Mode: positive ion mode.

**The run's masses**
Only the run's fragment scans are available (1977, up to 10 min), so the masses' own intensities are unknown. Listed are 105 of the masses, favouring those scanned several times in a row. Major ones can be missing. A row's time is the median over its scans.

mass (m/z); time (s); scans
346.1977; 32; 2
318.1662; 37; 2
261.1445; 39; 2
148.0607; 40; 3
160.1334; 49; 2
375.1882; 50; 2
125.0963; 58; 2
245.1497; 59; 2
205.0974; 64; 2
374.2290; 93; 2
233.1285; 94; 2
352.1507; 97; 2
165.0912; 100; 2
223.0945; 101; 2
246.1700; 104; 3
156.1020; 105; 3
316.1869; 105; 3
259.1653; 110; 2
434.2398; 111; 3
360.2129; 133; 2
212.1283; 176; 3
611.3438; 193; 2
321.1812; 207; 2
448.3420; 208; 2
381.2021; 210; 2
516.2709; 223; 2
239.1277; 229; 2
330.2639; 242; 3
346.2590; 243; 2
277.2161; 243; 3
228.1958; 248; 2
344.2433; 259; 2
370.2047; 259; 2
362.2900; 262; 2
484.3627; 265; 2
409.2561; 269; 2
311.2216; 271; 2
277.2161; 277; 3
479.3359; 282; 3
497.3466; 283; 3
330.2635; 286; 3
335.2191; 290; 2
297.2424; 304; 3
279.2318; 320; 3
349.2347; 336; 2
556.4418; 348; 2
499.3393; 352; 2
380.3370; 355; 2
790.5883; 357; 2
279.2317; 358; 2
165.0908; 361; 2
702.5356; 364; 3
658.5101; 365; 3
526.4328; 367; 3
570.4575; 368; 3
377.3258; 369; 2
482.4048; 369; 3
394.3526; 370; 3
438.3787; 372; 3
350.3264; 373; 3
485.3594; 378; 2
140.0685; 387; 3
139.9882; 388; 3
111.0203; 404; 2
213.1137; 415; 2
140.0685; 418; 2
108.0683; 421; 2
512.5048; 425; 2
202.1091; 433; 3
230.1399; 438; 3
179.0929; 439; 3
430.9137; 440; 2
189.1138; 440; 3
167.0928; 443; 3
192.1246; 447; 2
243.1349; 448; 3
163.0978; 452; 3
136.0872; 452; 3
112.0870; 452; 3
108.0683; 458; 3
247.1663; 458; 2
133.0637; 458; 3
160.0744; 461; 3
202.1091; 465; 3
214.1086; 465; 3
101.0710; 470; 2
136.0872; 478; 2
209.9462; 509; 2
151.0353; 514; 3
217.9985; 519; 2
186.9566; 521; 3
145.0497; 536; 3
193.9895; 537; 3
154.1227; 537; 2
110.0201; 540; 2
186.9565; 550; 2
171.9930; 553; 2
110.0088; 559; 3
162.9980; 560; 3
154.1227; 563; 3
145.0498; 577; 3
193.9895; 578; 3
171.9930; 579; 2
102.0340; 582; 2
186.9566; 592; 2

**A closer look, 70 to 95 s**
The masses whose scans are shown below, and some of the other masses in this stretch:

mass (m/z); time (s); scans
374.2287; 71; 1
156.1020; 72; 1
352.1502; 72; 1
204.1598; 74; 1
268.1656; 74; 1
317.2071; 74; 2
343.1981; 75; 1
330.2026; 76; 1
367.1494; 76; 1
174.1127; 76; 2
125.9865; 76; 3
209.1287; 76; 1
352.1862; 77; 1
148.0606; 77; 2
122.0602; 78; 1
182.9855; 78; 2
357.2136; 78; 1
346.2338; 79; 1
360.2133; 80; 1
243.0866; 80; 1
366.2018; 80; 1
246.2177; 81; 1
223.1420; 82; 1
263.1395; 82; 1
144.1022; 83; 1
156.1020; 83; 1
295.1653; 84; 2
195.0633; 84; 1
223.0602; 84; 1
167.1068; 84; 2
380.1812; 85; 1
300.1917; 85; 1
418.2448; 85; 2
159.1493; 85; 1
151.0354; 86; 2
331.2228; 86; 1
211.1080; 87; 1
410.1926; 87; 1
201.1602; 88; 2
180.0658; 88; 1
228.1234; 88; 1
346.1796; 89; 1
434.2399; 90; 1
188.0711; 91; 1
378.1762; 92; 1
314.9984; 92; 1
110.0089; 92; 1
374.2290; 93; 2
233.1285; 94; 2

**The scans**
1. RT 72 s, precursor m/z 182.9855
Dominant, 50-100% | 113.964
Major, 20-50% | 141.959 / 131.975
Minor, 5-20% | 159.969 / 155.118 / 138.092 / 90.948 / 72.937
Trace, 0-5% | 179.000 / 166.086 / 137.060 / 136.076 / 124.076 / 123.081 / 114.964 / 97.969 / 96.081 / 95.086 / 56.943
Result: Reads as inorganic or metal-containing ion. Estimated probability 0.80.

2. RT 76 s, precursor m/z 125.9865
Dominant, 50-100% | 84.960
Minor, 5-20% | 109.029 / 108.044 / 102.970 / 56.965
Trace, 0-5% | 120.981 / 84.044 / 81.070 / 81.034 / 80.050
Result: Reads as calcium adduct ion (CaC3H4NO2+). Estimated probability 0.65.

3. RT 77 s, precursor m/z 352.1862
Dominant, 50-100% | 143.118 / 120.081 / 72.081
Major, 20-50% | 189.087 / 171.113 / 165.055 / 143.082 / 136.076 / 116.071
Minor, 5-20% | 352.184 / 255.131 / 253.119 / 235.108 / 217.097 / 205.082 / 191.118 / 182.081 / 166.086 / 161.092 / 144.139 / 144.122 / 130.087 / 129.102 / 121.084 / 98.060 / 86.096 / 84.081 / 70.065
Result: Peaks explained: 171.113 C8H15N2O2+, 143.118 C7H15N2O+, 136.076 C8H10NO+, 120.081 C8H10N+, 116.071 C5H10NO2+, 72.081 C4H10N+. Likely formula C17H25N3O5 ([M+H]+, ion C17H26N3O5+). Estimated probability 0.96. Likely class: Polypeptides.
Candidates for C17H25N3O5 [M+H]+, with the chance of each: Ala-Val-Tyr, CC(N)C(=O)NC(C(=O)NC(Cc1ccc(O)cc1)C(=O)O)C(C)C (0.51) | Val-Ala-Tyr, CC(NC(=O)C(N)C(C)C)C(=O)NC(Cc1ccc(O)cc1)C(=O)O (0.10) | Gly-Leu-Tyr, CC(C)CC(NC(=O)CN)C(=O)NC(Cc1ccc(O)cc1)C(=O)O (0.08) | not listed (0.31)

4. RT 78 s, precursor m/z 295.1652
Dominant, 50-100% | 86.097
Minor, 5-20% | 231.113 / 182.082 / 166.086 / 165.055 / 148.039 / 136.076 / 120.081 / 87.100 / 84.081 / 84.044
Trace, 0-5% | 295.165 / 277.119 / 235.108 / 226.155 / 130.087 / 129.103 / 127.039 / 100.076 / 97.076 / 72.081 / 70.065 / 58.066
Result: Fragment formulas: 120.081 C8H10N+, 86.097 C5H12N+. [M+H]+ of C15H22N2O4; a weak lead is H-Leu-Tyr-OH, CC(C)CC(N)C(=O)NC(Cc1ccc(O)cc1)C(=O)O or something close to it. Estimated probability 0.54. Likely class: Carboxylic acids and derivatives.

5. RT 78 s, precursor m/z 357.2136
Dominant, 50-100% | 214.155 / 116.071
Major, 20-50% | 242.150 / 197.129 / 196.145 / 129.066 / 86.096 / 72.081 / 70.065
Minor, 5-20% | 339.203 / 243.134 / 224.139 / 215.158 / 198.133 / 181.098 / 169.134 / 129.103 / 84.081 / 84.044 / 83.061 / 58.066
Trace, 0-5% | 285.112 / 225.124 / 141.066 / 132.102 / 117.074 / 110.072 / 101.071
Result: Assigned ions: 214.155 C10H20N3O2+, 197.129 C10H17N2O2+, 116.071 C5H10NO2+, 70.065 C4H8N+. Likely formula C16H28N4O5 ([M+H]+, ion C16H29N4O5+). Estimated probability 0.97. Likely class: Carboxylic acids and derivatives.
Candidates for C16H28N4O5 [M+H]+, with the chance of each: Gln-Ile-Pro, CCC(C)C(NC(=O)C(N)CCC(N)=O)C(=O)N1CCCC1C(=O)O (0.14) | Gln-Leu-Pro, CC(C)CC(NC(=O)C(N)CCC(N)=O)C(=O)N1CCCC1C(=O)O (0.08) | not listed (0.78)

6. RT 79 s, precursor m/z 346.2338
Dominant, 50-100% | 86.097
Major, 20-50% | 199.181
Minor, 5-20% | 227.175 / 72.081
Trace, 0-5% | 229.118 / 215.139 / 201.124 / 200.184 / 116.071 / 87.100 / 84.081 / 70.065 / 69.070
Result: Fragment formulas: 199.181 C11H23N2O+, 86.097 C5H12N+. [M+H]+ of C16H31N3O5; a weak lead is Leu-Leu-Thr, CC(C)CC(N)C(=O)NC(CC(C)C)C(=O)NC(C(=O)O)C(C)O or something close to it. Estimated probability 0.51. Likely class: Polypeptides.

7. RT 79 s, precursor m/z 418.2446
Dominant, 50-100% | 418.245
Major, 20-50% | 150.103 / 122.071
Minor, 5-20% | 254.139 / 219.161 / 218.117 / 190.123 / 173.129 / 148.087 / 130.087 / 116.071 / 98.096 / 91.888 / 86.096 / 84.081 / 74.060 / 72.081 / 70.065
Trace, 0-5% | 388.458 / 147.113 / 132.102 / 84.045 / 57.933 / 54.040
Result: Fragments: 173.129 C8H17N2O2+, 150.103 C8H12N3+, 122.071 C6H8N3+. Tentative composition C21H32N5O4+. Estimated probability 0.55.
Candidates for C21H31N5O4 [M+H]+, with the chance of each: O=C1C(O)C2(CCCC2)C(O)C(=O)N1CCCCN1CCN(c2ncccn2)CC1 (0.08) | O=C1OC(C(=O)NCCCCN2CCN(c3ncccn3)CC2)C2(CCCC2)C1O (in silico) (0.07) | not listed (0.85)

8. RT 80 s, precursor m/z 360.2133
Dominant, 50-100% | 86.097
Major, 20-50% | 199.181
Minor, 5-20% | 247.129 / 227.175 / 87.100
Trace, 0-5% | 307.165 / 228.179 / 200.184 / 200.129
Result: Assigned product ions: 247.129 C10H19N2O5+, 227.175 C12H23N2O2+, 199.181 C11H23N2O+, 86.097 C5H12N+. Likely formula C16H29N3O6 ([M+H]+, ion C16H30N3O6+). Estimated probability 0.98.
Candidates for C16H29N3O6 [M+H]+, with the chance of each: Ile-Ile-Asp, CCC(C)C(N)C(=O)NC(C(=O)NC(CC(=O)O)C(=O)O)C(C)CC (0.11) | Ile-Leu-Asp, CCC(C)C(N)C(=O)NC(CC(C)C)C(=O)NC(CC(=O)O)C(=O)O (0.09) | Leu-Ile-Asp, CCC(C)C(NC(=O)C(N)CC(C)C)C(=O)NC(CC(=O)O)C(=O)O (0.08) | Leu-Leu-Asp, CC(C)CC(N)C(=O)NC(CC(C)C)C(=O)NC(CC(=O)O)C(=O)O (0.06) | not listed (0.66)

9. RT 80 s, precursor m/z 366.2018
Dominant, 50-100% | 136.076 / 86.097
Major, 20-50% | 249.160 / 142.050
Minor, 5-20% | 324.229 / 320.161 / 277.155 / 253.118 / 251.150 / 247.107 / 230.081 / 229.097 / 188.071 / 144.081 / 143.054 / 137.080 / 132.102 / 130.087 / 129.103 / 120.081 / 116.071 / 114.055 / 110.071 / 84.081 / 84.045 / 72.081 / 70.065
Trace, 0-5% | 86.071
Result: Fragment formulas: 136.076 C8H10NO+, 86.097 C5H12N+. Likely formula C18H27N3O5 ([M+H]+, ion C18H28N3O5+). Estimated probability 0.96.

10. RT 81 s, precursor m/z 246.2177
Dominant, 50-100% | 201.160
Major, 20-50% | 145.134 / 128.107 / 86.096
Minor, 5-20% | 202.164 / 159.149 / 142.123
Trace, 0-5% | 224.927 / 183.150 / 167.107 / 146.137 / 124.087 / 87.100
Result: Fragments: 201.160 C10H21N2O2+, 145.134 C7H17N2O+, 128.107 C7H14NO+, 86.096 C5H12N+. Ion formula C12H28N3O2+; adduct and structure open. Estimated probability 1.00. Likely class: Carboxylic acids and derivatives.

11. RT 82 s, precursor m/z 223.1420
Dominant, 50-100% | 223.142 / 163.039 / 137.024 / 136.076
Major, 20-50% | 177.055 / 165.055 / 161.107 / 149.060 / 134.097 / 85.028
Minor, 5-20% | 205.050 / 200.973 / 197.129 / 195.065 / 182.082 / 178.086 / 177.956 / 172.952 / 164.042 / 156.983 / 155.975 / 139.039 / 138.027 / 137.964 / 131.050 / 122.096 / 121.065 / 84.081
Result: Ion formula C10H20N2NaO2+; adduct and structure open. This ion alone may not settle the call. Much of the strong signal is not assigned to this ion.

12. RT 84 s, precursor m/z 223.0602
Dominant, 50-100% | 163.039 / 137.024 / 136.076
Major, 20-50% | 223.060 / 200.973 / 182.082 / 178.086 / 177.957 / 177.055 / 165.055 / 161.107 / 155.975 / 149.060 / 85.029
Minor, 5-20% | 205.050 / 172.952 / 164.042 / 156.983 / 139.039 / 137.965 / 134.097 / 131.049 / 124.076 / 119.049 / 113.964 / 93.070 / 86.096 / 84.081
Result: Losses from the precursor: H2O to 205.050, CH2O2 to 177.055, C2H4O2 to 163.039, C2H2O3 to 149.060. Fragments with one fitting formula: 139.039 C7H7O3+, 93.070 C7H9+, 85.029 C4H5O2+.

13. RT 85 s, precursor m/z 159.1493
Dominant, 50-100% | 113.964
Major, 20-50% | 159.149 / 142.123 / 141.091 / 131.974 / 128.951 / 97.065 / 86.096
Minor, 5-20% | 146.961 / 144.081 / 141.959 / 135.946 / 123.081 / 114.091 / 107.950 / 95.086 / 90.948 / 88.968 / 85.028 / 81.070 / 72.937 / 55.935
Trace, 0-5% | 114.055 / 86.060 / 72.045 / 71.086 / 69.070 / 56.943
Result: Fragments: 142.123 C8H16NO+, 95.086 C7H11+, 86.096 C5H12N+, 81.070 C6H9+. Ion formula C8H19N2O+; adduct and structure open. Possibly formed in the source. Much of the strong signal is not assigned to this ion.

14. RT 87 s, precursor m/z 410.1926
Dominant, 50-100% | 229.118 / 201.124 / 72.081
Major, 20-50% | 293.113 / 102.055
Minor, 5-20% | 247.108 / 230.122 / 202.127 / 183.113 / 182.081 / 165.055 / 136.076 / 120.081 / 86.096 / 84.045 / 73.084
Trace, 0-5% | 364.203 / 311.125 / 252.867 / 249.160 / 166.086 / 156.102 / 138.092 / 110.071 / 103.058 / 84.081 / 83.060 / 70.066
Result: Assigned ions: 229.118 C10H17N2O4+, 201.124 C9H17N2O3+, 182.081 C9H12NO3+, 136.076 C8H10NO+, 102.055 C4H8NO2+, 72.081 C4H10N+. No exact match. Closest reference: Glu-Val-Phe, CC(C)C(NC(=O)C(N)CCC(=O)O)C(=O)NC(Cc1ccccc1)C(=O)O ([M+H]+ 394.1973), shifted by +15.9949 (+O). 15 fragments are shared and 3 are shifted. Formula C19H27N3O7, [M+H]+. Treat the relationship as a lead only.

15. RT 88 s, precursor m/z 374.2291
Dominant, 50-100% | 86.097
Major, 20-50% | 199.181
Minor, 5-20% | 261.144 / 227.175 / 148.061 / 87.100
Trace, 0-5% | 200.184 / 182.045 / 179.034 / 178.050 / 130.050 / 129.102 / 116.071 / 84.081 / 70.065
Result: [M+H]+ of C17H31N3O6; a weak lead is Ile-Ile-Glu, CCC(C)C(N)C(=O)NC(C(=O)NC(CCC(=O)O)C(=O)O)C(C)CC or something close to it. Estimated probability 0.51.
Candidates for C17H31N3O6 [M+H]+, with the chance of each: Ile-Ile-Glu, CCC(C)C(N)C(=O)NC(C(=O)NC(CCC(=O)O)C(=O)O)C(C)CC (0.16) | Leu-Leu-Glu, CC(C)CC(N)C(=O)NC(CC(C)C)C(=O)NC(CCC(=O)O)C(=O)O (0.10) | Ile-Leu-Glu, CCC(C)C(N)C(=O)NC(CC(C)C)C(=O)NC(CCC(=O)O)C(=O)O (0.07) | Leu-Ile-Glu, CCC(C)C(NC(=O)C(N)CC(C)C)C(=O)NC(CCC(=O)O)C(=O)O (0.05) | not listed (0.62)

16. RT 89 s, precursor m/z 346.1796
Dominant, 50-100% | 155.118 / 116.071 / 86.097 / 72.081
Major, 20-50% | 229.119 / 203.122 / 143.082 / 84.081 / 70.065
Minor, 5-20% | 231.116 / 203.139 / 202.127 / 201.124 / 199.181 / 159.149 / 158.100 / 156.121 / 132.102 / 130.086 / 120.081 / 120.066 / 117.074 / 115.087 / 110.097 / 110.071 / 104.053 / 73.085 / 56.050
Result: Assigned ions: 155.118 C8H15N2O+, 116.071 C5H10NO2+, 72.081 C4H10N+. [M+H]+ of C15H27N3O4S; a weak lead is Val-Met-Pro, CSCCC(NC(=O)C(N)C(C)C)C(=O)N1CCCC1C(=O)O or something close to it. Estimated probability 0.60. Likely class: Carboxylic acids and derivatives.

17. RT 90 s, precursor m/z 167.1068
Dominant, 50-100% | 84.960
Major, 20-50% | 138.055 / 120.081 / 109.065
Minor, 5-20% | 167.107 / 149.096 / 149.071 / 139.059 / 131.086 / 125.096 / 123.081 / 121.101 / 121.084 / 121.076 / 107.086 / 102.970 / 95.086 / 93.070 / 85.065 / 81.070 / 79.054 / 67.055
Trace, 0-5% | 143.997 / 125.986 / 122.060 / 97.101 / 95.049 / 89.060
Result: Losses from the precursor: C2H4O2 to 107.086. Fragments with one fitting formula: 120.081 C8H10N+, 109.065 C7H9O+, 107.086 C8H11+, 85.065 C5H9O+, 67.055 C5H7+. Often a marker: 120.081 (phenylalanine immonium); isomers are possible.

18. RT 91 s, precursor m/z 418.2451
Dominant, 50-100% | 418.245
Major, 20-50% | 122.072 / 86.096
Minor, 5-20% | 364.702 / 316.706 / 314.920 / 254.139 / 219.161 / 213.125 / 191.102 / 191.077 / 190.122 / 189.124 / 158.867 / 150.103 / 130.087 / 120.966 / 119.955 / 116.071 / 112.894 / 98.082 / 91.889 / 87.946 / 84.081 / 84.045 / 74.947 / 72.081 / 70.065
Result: Assigned ions: 150.103 C8H12N3+, 122.072 C6H8N3+, 86.096 C5H12N+. Tentative composition C21H32N5O4+. Estimated probability 0.58.
Candidates for C21H31N5O4 [M+H]+, with the chance of each: O=C1C(O)C2(CCCC2)C(O)C(=O)N1CCCCN1CCN(c2ncccn2)CC1 (0.22) | O=C1OC(C(=O)NCCCCN2CCN(c3ncccn3)CC2)C2(CCCC2)C1O (in silico) (0.03) | not listed (0.75)

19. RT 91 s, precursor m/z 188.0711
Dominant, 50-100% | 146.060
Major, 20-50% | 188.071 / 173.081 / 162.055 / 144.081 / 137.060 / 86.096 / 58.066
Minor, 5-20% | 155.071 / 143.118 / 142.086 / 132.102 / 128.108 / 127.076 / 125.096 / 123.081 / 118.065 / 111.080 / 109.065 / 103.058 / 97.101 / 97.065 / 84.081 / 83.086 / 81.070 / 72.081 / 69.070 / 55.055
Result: Ion formula C11H10NO2+; adduct and structure open. This scan alone may not settle the call. Estimated probability 0.96.

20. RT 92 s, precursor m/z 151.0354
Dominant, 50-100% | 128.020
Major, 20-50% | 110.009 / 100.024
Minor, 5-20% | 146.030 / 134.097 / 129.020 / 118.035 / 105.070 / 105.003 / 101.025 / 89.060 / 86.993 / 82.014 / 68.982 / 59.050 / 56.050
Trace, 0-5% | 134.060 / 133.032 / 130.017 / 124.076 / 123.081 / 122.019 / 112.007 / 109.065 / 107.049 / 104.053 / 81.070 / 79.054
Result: Reads as magnesium adduct ion (MgC5H7N2O2+). Estimated probability 0.79.

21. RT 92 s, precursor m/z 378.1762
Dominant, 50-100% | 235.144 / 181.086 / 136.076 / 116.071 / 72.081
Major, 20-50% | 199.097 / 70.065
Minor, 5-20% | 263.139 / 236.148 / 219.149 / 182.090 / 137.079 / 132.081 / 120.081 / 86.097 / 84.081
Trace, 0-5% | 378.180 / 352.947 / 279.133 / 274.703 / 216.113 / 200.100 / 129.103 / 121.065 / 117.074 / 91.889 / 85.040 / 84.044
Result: Fragment formulas: 199.097 C10H15O4+, 181.086 C10H13O3+. Ion formula C16H28NO9+; adduct and structure open. Estimated probability 0.99.

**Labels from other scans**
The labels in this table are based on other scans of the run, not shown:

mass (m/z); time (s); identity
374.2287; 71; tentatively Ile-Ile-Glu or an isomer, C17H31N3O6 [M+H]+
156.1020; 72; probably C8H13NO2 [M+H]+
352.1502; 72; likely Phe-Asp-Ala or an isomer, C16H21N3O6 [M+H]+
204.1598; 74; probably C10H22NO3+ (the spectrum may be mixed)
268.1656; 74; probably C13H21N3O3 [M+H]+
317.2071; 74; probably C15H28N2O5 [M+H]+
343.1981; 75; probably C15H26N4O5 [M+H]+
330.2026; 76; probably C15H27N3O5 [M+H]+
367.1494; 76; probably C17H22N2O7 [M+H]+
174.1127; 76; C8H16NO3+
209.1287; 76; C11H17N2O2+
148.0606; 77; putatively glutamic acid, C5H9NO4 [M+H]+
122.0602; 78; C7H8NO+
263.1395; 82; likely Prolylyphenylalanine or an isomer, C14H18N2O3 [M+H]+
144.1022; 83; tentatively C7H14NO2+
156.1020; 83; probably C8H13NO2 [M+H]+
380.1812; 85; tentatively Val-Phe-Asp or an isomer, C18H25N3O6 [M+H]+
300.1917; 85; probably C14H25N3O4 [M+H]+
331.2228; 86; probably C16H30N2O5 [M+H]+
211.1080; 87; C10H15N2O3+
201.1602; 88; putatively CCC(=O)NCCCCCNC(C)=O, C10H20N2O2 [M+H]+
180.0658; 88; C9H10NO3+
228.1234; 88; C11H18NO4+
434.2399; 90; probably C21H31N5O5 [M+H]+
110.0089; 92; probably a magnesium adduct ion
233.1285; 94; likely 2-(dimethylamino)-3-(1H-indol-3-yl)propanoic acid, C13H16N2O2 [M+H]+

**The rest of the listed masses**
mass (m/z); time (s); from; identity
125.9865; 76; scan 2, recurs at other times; probably a calcium adduct ion (perhaps background, or a peak's tail)
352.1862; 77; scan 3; probably C17H25N3O5 [M+H]+
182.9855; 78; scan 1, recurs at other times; probably an inorganic or metal-containing ion (perhaps background, or a peak's tail)
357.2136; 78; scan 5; probably C16H28N4O5 [M+H]+
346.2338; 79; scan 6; tentatively Leu-Leu-Thr or an isomer, C16H31N3O5 [M+H]+
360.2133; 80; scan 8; probably C16H29N3O6 [M+H]+
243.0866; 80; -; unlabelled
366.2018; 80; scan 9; probably C18H27N3O5 [M+H]+
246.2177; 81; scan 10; C12H28N3O2+
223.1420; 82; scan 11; probably C10H20N2NaO2+ (the spectrum may be mixed)
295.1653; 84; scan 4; tentatively H-Leu-Tyr-OH or an isomer, C15H22N2O4 [M+H]+
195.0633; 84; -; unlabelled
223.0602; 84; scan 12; unlabelled
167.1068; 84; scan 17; unlabelled
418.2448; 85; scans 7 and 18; tentatively C21H32N5O4+
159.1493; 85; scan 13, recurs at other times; probably C8H19N2O+ (the spectrum may be mixed) (perhaps background, or a peak's tail)
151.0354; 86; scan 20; probably a magnesium adduct ion
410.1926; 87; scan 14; probably C19H27N3O7 [M+H]+
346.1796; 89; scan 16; tentatively Val-Met-Pro or an isomer, C15H27N3O4S [M+H]+
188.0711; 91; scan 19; probably C11H10NO2+
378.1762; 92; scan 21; C16H28NO9+
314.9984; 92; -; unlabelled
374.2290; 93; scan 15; tentatively Ile-Ile-Glu or an isomer, C17H31N3O6 [M+H]+